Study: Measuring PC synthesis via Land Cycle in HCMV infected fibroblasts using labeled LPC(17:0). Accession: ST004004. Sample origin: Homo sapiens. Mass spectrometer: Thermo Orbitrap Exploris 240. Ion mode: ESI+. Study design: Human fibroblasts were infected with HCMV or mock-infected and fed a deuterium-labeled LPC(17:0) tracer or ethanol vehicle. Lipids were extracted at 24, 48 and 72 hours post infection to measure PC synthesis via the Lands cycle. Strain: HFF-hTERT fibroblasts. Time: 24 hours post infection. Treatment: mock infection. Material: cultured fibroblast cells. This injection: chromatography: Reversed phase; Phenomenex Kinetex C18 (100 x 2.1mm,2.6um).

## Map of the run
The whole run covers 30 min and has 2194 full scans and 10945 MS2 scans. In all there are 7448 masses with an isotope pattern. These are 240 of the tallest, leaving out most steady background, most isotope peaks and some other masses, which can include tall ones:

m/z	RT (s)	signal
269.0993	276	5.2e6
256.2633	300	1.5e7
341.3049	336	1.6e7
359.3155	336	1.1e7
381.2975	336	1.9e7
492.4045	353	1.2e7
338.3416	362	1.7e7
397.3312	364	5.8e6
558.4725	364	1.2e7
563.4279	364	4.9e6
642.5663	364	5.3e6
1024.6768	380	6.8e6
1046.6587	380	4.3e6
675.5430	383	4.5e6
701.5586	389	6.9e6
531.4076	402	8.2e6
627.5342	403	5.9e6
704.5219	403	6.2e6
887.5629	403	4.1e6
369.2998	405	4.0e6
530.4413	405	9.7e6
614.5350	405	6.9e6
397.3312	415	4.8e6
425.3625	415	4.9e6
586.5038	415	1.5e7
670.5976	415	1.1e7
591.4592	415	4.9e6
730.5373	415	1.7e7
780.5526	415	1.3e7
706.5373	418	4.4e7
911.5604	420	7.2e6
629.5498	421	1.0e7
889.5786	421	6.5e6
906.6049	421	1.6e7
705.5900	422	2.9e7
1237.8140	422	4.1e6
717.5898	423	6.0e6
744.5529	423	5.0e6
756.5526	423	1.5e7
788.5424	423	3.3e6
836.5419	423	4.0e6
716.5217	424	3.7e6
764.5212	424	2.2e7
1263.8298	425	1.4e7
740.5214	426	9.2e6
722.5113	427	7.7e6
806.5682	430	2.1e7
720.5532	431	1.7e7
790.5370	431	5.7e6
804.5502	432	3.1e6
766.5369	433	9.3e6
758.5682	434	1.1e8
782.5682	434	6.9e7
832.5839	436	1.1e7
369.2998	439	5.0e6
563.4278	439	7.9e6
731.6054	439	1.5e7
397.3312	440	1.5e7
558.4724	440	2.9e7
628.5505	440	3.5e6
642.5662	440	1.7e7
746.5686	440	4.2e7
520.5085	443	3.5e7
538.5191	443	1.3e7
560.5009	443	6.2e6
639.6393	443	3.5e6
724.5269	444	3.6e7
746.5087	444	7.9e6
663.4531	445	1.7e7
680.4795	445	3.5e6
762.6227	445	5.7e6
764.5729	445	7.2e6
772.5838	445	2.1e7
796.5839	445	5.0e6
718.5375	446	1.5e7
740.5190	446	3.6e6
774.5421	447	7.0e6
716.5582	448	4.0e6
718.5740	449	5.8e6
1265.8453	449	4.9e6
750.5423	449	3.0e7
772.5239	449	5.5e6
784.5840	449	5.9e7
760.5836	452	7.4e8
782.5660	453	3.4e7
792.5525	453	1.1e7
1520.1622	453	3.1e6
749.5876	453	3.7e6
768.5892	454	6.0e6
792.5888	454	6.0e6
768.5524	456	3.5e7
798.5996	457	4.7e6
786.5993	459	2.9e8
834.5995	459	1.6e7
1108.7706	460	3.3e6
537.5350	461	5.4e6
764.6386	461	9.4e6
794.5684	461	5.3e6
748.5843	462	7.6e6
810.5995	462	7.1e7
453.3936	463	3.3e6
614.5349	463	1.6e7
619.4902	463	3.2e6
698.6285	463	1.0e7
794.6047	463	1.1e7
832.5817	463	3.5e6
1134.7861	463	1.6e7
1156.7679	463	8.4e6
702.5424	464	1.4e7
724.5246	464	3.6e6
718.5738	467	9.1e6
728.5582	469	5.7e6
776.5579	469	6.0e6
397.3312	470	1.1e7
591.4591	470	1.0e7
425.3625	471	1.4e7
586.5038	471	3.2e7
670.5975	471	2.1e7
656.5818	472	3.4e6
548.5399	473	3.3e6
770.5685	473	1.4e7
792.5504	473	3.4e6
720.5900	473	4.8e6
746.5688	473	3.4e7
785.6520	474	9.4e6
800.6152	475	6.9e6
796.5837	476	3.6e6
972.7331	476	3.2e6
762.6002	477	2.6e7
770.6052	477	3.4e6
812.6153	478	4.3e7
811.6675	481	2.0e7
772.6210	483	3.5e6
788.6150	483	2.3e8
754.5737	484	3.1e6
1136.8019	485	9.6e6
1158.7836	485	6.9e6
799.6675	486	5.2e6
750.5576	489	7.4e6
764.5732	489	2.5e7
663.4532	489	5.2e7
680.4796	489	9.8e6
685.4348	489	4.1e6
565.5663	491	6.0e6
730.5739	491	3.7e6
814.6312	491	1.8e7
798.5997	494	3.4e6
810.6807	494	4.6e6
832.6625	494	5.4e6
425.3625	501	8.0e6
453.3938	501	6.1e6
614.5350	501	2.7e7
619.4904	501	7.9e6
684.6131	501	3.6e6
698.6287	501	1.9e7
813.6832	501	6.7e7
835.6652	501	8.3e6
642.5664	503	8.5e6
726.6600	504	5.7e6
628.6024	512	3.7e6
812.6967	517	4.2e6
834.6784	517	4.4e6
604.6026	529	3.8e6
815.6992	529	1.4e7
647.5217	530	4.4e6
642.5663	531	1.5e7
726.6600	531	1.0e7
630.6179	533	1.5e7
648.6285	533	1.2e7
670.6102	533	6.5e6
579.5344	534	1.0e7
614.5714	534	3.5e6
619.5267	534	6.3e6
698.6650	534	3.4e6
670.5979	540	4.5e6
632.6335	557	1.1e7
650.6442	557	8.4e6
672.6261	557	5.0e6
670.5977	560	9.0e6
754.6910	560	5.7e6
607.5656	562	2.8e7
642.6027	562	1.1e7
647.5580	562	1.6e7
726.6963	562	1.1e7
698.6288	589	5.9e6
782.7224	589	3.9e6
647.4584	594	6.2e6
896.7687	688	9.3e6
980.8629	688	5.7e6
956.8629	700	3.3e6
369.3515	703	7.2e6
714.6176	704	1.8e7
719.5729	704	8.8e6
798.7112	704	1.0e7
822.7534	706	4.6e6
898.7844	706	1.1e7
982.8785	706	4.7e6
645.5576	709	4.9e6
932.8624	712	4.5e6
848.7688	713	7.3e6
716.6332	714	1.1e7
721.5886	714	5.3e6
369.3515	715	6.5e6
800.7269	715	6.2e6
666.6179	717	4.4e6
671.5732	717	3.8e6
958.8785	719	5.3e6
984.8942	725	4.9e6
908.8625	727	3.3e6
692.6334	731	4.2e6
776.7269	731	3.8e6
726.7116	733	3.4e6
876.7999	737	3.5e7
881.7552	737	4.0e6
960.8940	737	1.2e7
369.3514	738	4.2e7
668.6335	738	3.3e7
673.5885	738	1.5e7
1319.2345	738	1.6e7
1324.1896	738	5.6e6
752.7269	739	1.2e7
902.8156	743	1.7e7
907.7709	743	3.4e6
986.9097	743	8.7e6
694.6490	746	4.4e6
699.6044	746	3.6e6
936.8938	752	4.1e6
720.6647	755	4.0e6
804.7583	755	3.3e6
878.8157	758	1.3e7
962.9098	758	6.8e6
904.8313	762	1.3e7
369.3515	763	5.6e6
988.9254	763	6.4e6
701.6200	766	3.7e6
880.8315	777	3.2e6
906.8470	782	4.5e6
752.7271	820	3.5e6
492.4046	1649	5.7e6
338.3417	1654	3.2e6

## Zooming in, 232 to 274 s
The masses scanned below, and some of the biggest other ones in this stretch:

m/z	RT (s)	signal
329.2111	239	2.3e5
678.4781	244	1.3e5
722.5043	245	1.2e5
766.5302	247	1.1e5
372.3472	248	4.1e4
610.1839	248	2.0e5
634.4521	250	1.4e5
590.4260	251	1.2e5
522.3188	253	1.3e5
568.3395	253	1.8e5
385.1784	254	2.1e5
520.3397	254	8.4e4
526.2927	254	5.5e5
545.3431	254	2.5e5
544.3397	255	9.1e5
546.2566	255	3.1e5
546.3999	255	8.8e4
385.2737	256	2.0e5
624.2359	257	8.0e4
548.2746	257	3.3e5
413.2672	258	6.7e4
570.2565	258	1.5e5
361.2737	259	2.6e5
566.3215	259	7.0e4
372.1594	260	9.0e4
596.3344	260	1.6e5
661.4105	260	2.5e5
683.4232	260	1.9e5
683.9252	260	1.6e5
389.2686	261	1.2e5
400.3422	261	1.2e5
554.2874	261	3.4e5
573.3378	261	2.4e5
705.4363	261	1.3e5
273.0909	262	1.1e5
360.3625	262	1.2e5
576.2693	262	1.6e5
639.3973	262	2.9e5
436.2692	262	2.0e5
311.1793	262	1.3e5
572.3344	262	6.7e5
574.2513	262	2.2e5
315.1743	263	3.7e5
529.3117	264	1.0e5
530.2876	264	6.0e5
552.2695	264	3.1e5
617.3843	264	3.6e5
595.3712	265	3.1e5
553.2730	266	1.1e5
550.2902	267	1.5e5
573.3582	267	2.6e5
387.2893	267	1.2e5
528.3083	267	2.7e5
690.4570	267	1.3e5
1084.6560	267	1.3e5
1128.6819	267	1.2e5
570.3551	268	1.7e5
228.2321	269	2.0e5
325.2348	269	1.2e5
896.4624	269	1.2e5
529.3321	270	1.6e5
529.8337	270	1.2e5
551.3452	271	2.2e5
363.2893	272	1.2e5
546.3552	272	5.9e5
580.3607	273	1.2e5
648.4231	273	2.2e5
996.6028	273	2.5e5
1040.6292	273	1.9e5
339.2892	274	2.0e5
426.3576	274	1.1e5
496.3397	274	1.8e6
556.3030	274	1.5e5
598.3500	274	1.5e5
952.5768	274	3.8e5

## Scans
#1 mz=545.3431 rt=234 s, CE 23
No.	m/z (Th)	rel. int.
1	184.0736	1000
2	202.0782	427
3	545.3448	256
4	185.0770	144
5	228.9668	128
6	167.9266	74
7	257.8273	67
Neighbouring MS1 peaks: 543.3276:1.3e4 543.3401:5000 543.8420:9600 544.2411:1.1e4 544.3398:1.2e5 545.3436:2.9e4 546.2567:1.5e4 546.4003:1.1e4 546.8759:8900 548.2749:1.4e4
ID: Tentatively the lipid LPC 20:4 (C28H50NO7P, [M+H]+). What was isolated is the M+1 isotope of that ion.

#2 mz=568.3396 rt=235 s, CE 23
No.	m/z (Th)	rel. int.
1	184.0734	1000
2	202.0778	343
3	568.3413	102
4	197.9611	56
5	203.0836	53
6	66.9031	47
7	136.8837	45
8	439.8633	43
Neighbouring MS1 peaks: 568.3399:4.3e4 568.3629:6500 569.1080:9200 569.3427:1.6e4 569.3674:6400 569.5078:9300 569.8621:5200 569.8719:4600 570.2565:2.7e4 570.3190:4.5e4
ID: Tentatively the lipid LPC 22:6 (C30H50NO7P, [M+H]+).
Annotated peaks:
568.3413 = C30H51NO7P+ precursor
184.0734 = C5H15NO4P+

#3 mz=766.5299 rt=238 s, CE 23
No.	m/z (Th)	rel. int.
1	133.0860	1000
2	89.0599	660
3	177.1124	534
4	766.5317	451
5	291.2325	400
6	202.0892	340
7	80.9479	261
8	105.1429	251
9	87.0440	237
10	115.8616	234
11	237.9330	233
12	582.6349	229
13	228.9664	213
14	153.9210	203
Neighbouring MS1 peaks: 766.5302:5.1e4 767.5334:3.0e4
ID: Ion formula probably C39H76NO13+.
Annotated peaks:
766.5317 = C39H76NO13+ precursor
291.2325 = C19H31O2+
177.1124 = C8H17O4+
133.0860 = C6H13O3+
89.0599 = C4H9O2+
87.0440 = C4H7O2+

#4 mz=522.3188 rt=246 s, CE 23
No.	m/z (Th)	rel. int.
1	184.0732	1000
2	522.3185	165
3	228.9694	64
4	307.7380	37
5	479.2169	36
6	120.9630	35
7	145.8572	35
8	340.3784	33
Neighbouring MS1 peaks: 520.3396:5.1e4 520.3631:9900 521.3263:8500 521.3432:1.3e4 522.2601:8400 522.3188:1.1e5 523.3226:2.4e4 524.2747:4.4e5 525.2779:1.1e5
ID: Ion formula probably C25H49NO8P+. Class: Glycerophospholipids.
Annotated peaks:
522.3185 = C25H49NO8P+ precursor
184.0732 = C5H15NO4P+

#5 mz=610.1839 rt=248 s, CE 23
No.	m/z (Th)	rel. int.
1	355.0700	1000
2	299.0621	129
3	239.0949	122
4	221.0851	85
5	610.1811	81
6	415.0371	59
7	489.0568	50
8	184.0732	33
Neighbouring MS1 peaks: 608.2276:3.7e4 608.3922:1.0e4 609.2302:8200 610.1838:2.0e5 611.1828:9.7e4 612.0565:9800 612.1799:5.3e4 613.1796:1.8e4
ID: Reads as siloxane background ion.

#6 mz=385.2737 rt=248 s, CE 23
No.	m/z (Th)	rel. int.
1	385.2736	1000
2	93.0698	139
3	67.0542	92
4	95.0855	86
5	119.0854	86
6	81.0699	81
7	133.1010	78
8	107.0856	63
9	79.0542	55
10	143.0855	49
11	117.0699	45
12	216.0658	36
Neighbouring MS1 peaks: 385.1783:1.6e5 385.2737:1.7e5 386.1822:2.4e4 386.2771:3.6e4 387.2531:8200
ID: The ion is C25H37O3+. A better scan would help confirm this.
Annotated peaks:
385.2736 = C25H37O3+ precursor
143.0855 = C11H11+
133.1010 = C10H13+
119.0854 = C9H11+
117.0699 = C9H9+
107.0856 = C8H11+
95.0855 = C7H11+
93.0698 = C7H9+
81.0699 = C6H9+
79.0542 = C6H7+
67.0542 = C5H7+

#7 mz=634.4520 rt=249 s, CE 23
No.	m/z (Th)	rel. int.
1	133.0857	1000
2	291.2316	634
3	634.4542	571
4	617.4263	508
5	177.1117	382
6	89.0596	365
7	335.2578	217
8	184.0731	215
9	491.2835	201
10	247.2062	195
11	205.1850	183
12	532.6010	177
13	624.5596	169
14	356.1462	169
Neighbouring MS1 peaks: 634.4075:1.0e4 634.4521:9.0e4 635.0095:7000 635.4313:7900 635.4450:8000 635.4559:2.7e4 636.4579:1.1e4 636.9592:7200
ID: [M+NH4]+ of C33H60O10; best candidate, uncertain: Nonoxynol-9, CCCCCCCCCc1ccc(OCCOCCOCCOCCOCCOCCOCCOCCOCCO)cc1. Class: Phenol ethers.
Chance of each structure for C33H60O10 [M+NH4]+:
Nonoxynol-9, CCCCCCCCCc1ccc(OCCOCCOCCOCCOCCOCCOCCOCCOCCO)cc1, p=0.63
CCCCCCC(C)(C)c1ccc(OCCOCCOCCOCCOCCOCCOCCOCCOCCO)cc1, p=0.07
CCC(C)CCC(CC)c1ccc(OCCOCCOCCOCCOCCOCCOCCOCCOCCO)cc1, p=0.06
CCC(C)CC(C)(CC)c1ccc(OCCOCCOCCOCCOCCOCCOCCOCCOCCO)cc1, p=0.04
not listed, p=0.20
Annotated peaks:
634.4542 = C33H64NO10+ precursor
617.4263 = C33H61O10+ loss of NH3
491.2835 = C24H43O10+
335.2578 = C21H35O3+
291.2316 = C19H31O2+
247.2062 = C17H27O+
177.1117 = C8H17O4+
133.0857 = C6H13O3+
89.0596 = C4H9O2+

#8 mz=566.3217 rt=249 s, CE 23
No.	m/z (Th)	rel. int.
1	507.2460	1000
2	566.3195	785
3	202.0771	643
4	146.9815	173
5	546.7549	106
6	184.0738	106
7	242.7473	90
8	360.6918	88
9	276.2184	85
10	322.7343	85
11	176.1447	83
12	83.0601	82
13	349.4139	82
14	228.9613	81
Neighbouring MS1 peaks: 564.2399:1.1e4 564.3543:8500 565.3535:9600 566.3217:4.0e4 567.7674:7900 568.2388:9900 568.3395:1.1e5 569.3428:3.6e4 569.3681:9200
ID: The ion is C28H50NNaO7P+. A better scan would help confirm this.

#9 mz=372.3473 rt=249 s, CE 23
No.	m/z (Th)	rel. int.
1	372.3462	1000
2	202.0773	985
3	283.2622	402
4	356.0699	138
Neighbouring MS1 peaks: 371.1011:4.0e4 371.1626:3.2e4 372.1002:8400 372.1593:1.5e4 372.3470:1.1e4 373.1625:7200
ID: Ion formula probably C22H46NO3+. A better scan would help confirm this. The spectrum may be mixed.

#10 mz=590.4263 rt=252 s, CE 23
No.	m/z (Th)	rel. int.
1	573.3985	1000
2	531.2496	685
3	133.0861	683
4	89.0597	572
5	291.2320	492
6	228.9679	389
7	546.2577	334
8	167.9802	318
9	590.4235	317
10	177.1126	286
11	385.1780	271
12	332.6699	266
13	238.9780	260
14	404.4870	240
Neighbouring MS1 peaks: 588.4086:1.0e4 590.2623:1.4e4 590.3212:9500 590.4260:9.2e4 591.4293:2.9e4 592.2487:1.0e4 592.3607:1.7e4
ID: Likely formula C31H56O9 ([M+NH4]+, ion C31H60NO9+). Some main peaks are unassigned, so the spectrum may be mixed.

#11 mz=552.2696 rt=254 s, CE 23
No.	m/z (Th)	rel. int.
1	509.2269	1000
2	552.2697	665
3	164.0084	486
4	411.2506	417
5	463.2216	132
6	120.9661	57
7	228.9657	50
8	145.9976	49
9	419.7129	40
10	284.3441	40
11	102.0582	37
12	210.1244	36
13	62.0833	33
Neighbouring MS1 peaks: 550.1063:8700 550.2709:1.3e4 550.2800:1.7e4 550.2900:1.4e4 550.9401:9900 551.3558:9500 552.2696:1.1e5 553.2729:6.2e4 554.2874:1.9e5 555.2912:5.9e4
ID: Ion formula probably C26H44NNaO8P+.
Annotated peaks:
552.2697 = C26H44NNaO8P+ precursor
509.2269 = C24H39NaO8P+ loss of C2H5N
463.2216 = C23H37NaO6P+ loss of C3H7NO2
164.0084 = C2H8NNaO4P+
145.9976 = C2H6NNaO3P+

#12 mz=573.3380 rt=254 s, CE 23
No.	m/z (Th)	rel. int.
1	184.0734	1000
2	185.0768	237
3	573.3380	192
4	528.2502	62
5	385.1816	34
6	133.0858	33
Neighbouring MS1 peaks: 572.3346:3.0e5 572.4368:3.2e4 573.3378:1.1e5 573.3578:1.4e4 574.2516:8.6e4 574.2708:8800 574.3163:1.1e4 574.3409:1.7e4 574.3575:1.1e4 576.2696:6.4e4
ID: Ion formula probably C29H51NO8P+. What was isolated is the M+1 isotope of that ion.

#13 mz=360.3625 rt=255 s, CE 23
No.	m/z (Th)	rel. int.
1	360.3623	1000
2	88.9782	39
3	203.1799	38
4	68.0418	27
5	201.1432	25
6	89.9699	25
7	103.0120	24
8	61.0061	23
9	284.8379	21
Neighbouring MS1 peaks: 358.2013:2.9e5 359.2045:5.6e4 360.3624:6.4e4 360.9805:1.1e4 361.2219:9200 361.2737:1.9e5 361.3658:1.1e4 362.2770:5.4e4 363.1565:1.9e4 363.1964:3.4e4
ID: Ion formula probably C25H46N+. A better scan would help confirm this.

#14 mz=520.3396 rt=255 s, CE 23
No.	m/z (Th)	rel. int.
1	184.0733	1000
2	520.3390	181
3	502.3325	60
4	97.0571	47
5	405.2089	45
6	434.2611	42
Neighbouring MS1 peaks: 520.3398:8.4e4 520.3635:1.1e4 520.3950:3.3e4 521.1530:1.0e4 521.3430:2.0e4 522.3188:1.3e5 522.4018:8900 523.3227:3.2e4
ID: Likely the lipid LPC 18:2 (C26H50NO7P, [M+H]+).
Annotated peaks:
520.3390 = C26H51NO7P+ precursor
184.0733 = C5H15NO4P+

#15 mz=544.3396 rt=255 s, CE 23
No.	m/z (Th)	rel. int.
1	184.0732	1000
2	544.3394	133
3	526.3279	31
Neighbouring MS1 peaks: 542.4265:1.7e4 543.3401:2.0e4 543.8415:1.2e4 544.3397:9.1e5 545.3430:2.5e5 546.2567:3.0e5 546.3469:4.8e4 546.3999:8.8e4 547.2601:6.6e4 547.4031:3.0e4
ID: Tentatively the lipid LPC 20:4 (C28H50NO7P, [M+H]+).
Annotated peaks:
544.3394 = C28H51NO7P+ precursor
184.0732 = C5H15NO4P+

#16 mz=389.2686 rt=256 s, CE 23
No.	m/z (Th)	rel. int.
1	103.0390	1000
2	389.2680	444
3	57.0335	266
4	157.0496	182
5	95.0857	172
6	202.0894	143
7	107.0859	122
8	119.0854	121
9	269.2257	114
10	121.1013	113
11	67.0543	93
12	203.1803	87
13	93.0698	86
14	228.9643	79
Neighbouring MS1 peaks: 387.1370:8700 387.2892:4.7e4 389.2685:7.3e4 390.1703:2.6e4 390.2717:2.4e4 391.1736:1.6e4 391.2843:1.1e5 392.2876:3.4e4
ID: Ion formula probably C24H37O4+. A better scan would help confirm this.
Annotated peaks:
389.2680 = C24H37O4+ precursor
269.2257 = C20H29+
203.1803 = C15H23+
157.0496 = C7H9O4+
121.1013 = C9H13+
119.0854 = C9H11+
107.0859 = C8H11+
103.0390 = C4H7O3+
95.0857 = C7H11+
93.0698 = C7H9+
67.0543 = C5H7+
57.0335 = C3H5O+

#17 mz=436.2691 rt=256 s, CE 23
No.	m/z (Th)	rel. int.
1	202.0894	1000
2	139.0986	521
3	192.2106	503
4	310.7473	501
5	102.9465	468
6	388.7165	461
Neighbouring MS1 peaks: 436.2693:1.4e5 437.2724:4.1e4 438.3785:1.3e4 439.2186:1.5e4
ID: Ion formula probably C24H38NO6+. A better scan would help confirm this. Some main peaks are unassigned, so the spectrum may be mixed.

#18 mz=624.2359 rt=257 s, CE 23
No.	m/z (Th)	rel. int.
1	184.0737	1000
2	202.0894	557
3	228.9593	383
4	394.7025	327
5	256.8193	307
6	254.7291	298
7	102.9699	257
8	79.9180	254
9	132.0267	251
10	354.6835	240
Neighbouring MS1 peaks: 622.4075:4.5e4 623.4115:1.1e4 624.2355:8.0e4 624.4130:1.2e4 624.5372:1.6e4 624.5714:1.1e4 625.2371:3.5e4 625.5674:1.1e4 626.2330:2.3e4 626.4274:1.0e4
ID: Ranked ion formulas (unconfirmed): C30H37F3N3O6S+ 0.15. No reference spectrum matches.

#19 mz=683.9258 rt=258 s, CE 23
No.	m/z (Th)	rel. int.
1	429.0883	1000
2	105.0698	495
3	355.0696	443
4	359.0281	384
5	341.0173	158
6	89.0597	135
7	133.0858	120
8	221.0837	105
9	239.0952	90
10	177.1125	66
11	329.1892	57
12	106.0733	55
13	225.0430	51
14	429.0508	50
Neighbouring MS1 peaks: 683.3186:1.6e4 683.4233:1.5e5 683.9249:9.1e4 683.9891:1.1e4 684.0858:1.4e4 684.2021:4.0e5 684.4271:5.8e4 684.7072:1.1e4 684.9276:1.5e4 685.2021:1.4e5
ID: Reads as siloxane background ion. The spectrum may be mixed.

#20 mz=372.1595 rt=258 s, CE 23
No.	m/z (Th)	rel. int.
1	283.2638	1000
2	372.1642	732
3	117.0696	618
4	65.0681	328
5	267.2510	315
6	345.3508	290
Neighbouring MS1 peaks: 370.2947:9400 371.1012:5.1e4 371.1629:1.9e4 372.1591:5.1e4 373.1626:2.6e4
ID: Ion formula probably C24H22NO3+. A better scan would help confirm this.

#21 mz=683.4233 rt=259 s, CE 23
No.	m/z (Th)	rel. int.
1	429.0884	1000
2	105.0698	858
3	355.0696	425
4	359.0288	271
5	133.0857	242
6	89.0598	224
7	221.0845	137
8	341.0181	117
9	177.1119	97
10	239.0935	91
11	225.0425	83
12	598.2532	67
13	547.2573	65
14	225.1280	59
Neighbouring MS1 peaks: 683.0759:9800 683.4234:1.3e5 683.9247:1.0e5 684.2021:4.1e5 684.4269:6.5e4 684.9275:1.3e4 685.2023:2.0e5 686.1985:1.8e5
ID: Reads as siloxane background ion.

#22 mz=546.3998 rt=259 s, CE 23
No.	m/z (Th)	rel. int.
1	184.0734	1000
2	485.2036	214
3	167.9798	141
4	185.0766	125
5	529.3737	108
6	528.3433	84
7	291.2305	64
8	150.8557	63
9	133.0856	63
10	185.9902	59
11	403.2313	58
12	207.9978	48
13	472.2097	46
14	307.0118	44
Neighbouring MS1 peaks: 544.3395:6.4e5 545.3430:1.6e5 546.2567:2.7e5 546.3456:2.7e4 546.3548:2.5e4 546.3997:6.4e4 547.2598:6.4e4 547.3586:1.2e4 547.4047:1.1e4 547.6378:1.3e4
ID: Formula: undetermined. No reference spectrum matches. The spectrum may be mixed.

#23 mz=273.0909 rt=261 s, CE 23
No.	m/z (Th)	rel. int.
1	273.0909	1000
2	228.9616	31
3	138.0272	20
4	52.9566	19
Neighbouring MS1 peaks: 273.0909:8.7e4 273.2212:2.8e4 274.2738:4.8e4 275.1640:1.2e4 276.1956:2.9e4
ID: Ion formula probably C19H13O2+. A better scan would help confirm this.

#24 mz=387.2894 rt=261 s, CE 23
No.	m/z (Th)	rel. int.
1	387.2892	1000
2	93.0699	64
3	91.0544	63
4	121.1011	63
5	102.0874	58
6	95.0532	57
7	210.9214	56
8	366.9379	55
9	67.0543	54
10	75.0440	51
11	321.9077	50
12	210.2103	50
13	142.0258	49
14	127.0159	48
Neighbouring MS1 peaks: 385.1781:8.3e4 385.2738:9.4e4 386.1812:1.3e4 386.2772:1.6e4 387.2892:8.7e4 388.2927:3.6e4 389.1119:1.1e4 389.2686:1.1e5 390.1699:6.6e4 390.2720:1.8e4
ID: Ion formula probably C25H39O3+.

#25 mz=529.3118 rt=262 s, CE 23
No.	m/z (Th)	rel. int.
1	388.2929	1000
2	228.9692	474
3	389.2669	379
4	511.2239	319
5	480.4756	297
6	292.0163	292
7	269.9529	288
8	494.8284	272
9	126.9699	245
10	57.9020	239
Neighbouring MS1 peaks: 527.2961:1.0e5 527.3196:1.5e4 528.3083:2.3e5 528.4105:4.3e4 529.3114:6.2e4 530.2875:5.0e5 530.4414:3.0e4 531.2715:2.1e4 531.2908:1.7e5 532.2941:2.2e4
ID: Ion formula probably C27H47NO7P+. What was isolated is the M+1 isotope of that ion.

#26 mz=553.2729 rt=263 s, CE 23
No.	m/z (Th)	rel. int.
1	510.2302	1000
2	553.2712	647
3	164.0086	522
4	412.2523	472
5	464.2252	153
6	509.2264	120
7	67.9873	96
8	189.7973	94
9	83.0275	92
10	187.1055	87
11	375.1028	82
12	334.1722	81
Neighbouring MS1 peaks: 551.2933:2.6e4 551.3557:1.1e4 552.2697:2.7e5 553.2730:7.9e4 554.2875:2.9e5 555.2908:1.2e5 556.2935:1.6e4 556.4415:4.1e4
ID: Ion formula probably C26H44NNaO8P+. What was isolated is the M+1 isotope of that ion.

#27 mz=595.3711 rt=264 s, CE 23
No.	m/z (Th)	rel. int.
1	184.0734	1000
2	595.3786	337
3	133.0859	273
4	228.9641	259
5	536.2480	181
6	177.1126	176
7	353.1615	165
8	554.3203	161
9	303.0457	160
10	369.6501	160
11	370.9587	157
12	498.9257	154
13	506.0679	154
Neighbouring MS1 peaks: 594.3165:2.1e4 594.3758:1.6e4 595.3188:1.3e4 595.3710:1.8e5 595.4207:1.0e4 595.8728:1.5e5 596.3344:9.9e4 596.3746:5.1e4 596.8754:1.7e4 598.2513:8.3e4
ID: Ranked ion formulas (unconfirmed): C27H55N4O8S+ 0.25. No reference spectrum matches. The spectrum may be mixed.

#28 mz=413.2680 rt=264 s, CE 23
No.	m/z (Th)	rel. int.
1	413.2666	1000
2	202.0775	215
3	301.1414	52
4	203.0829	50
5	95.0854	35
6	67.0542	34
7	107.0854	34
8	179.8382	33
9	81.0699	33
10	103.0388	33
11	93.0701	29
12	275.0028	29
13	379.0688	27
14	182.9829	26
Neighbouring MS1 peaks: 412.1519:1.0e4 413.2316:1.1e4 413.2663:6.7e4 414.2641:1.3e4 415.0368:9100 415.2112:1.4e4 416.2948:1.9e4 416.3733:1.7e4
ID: Ion formula probably C26H37O4+. A better scan would help confirm this.
Annotated peaks:
413.2666 = C26H37O4+ precursor
202.0775 = C16H10+•
107.0854 = C8H11+
103.0388 = C4H7O3+
95.0854 = C7H11+
93.0701 = C7H9+
81.0699 = C6H9+
67.0542 = C5H7+

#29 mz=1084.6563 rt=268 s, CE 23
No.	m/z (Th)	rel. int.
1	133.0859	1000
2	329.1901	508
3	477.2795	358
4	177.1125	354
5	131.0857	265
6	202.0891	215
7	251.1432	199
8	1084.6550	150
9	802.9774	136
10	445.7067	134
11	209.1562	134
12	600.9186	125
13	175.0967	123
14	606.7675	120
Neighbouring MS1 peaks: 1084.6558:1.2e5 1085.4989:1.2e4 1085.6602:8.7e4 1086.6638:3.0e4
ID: Formula: undetermined. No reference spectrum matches.

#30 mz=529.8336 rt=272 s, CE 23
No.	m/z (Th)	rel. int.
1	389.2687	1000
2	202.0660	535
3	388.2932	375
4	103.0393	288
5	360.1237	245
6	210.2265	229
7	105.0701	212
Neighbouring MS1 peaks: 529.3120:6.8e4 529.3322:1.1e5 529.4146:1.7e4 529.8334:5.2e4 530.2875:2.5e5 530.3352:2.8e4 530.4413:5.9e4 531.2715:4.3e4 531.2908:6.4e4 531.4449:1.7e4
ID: Formula: undetermined. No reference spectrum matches. The spectrum may be mixed.

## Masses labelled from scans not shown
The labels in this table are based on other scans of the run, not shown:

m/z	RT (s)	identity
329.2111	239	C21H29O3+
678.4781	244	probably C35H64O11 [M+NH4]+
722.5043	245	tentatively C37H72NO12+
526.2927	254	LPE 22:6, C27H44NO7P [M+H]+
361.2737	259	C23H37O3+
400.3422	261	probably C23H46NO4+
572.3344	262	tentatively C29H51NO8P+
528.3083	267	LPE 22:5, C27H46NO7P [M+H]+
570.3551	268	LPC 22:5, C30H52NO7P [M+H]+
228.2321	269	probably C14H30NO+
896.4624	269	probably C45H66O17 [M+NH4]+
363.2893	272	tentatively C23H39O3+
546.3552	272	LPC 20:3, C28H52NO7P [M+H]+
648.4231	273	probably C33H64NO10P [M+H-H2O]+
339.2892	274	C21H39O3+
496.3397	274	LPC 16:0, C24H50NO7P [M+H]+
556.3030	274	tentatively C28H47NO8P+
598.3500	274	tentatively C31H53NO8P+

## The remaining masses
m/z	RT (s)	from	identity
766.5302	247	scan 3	tentatively C39H76NO13+
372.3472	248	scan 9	tentatively C22H46NO3+ (the spectrum may be mixed)
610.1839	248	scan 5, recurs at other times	probably a siloxane background ion (perhaps background, or a peak's tail)
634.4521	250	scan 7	tentatively Nonoxynol-9, C33H60O10 [M+NH4]+, usually a lab contaminant
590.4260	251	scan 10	probably C31H56O9 [M+NH4]+ (the spectrum may be mixed)
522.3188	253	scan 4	tentatively C25H49NO8P+
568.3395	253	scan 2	tentatively LPC 22:6, C30H50NO7P [M+H]+
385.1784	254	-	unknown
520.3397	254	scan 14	likely LPC 18:2, C26H50NO7P [M+H]+
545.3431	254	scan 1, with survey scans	probably an isotope peak of 544.3397
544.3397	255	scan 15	tentatively LPC 20:4, C28H50NO7P [M+H]+
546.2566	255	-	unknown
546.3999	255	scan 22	unknown
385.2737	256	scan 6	probably C25H37O3+
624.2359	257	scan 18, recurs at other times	unknown (perhaps background, or a peak's tail)
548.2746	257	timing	probably [M+Na]+ of the molecule that gives 526.2927 (LPE 22:6)
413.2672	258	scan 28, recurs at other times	tentatively C26H37O4+ (perhaps background, or a peak's tail)
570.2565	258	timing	probably [M+2Na-H]+ of the molecule that gives 526.2927 (LPE 22:6)
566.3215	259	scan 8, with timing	probably [M+Na]+ of the molecule that gives 544.3397 (tentatively LPC 20:4)
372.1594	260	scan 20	tentatively C24H22NO3+
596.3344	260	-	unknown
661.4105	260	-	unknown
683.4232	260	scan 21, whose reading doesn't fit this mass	unknown
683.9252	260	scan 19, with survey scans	probably an isotope peak of 683.4232
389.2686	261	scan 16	tentatively C24H37O4+
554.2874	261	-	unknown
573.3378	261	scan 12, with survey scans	probably an isotope peak of 572.3344
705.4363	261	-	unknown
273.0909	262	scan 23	tentatively C19H13O2+
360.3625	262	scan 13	tentatively C25H46N+
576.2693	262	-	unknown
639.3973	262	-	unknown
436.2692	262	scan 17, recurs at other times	tentatively C24H38NO6+ (the spectrum may be mixed) (perhaps background, or a peak's tail)
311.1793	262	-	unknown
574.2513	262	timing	probably [M+2Na-H]+ of the molecule that gives 552.2695 (tentatively C26H44NO8P)
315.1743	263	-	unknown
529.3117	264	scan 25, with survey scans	probably an isotope peak of 528.3083
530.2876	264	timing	probably [M+H]+ of the molecule that gives 552.2695 (tentatively C26H44NO8P)
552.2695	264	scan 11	tentatively C26H44NNaO8P+, which with 530.2876 and 574.2513 fits [M+Na]+ of C26H44NO8P
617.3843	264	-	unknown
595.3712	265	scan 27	unknown
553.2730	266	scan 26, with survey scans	probably an isotope peak of 552.2695
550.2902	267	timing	probably [M+Na]+ of the molecule that gives 528.3083 (LPE 22:5)
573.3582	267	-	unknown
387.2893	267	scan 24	tentatively C25H39O3+
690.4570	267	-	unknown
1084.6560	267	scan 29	unknown
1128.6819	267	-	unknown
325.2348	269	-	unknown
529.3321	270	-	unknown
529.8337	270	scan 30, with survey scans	probably an isotope peak of 529.3321
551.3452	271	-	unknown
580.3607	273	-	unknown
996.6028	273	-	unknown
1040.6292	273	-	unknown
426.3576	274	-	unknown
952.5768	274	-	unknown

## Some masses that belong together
- At 254 s, 3 masses probably come from one molecule, LPE 22:6 (C27H44NO7P): 526.2927 [M+H]+, 548.2746 [M+Na]+ and 570.2565 [M+2Na-H]+.
- At 255 s, 2 masses probably come from one molecule, tentatively LPC 20:4 (C28H50NO7P): 544.3397 [M+H]+ and 566.3215 [M+Na]+.
- At 264 s, 3 masses probably come from one molecule, C26H44NO8P: 552.2695 [M+Na]+, 530.2876 [M+H]+ and 574.2513 [M+2Na-H]+.
- At 267 s, 2 masses probably come from one molecule, LPE 22:5 (C27H46NO7P): 528.3083 [M+H]+ and 550.2902 [M+Na]+.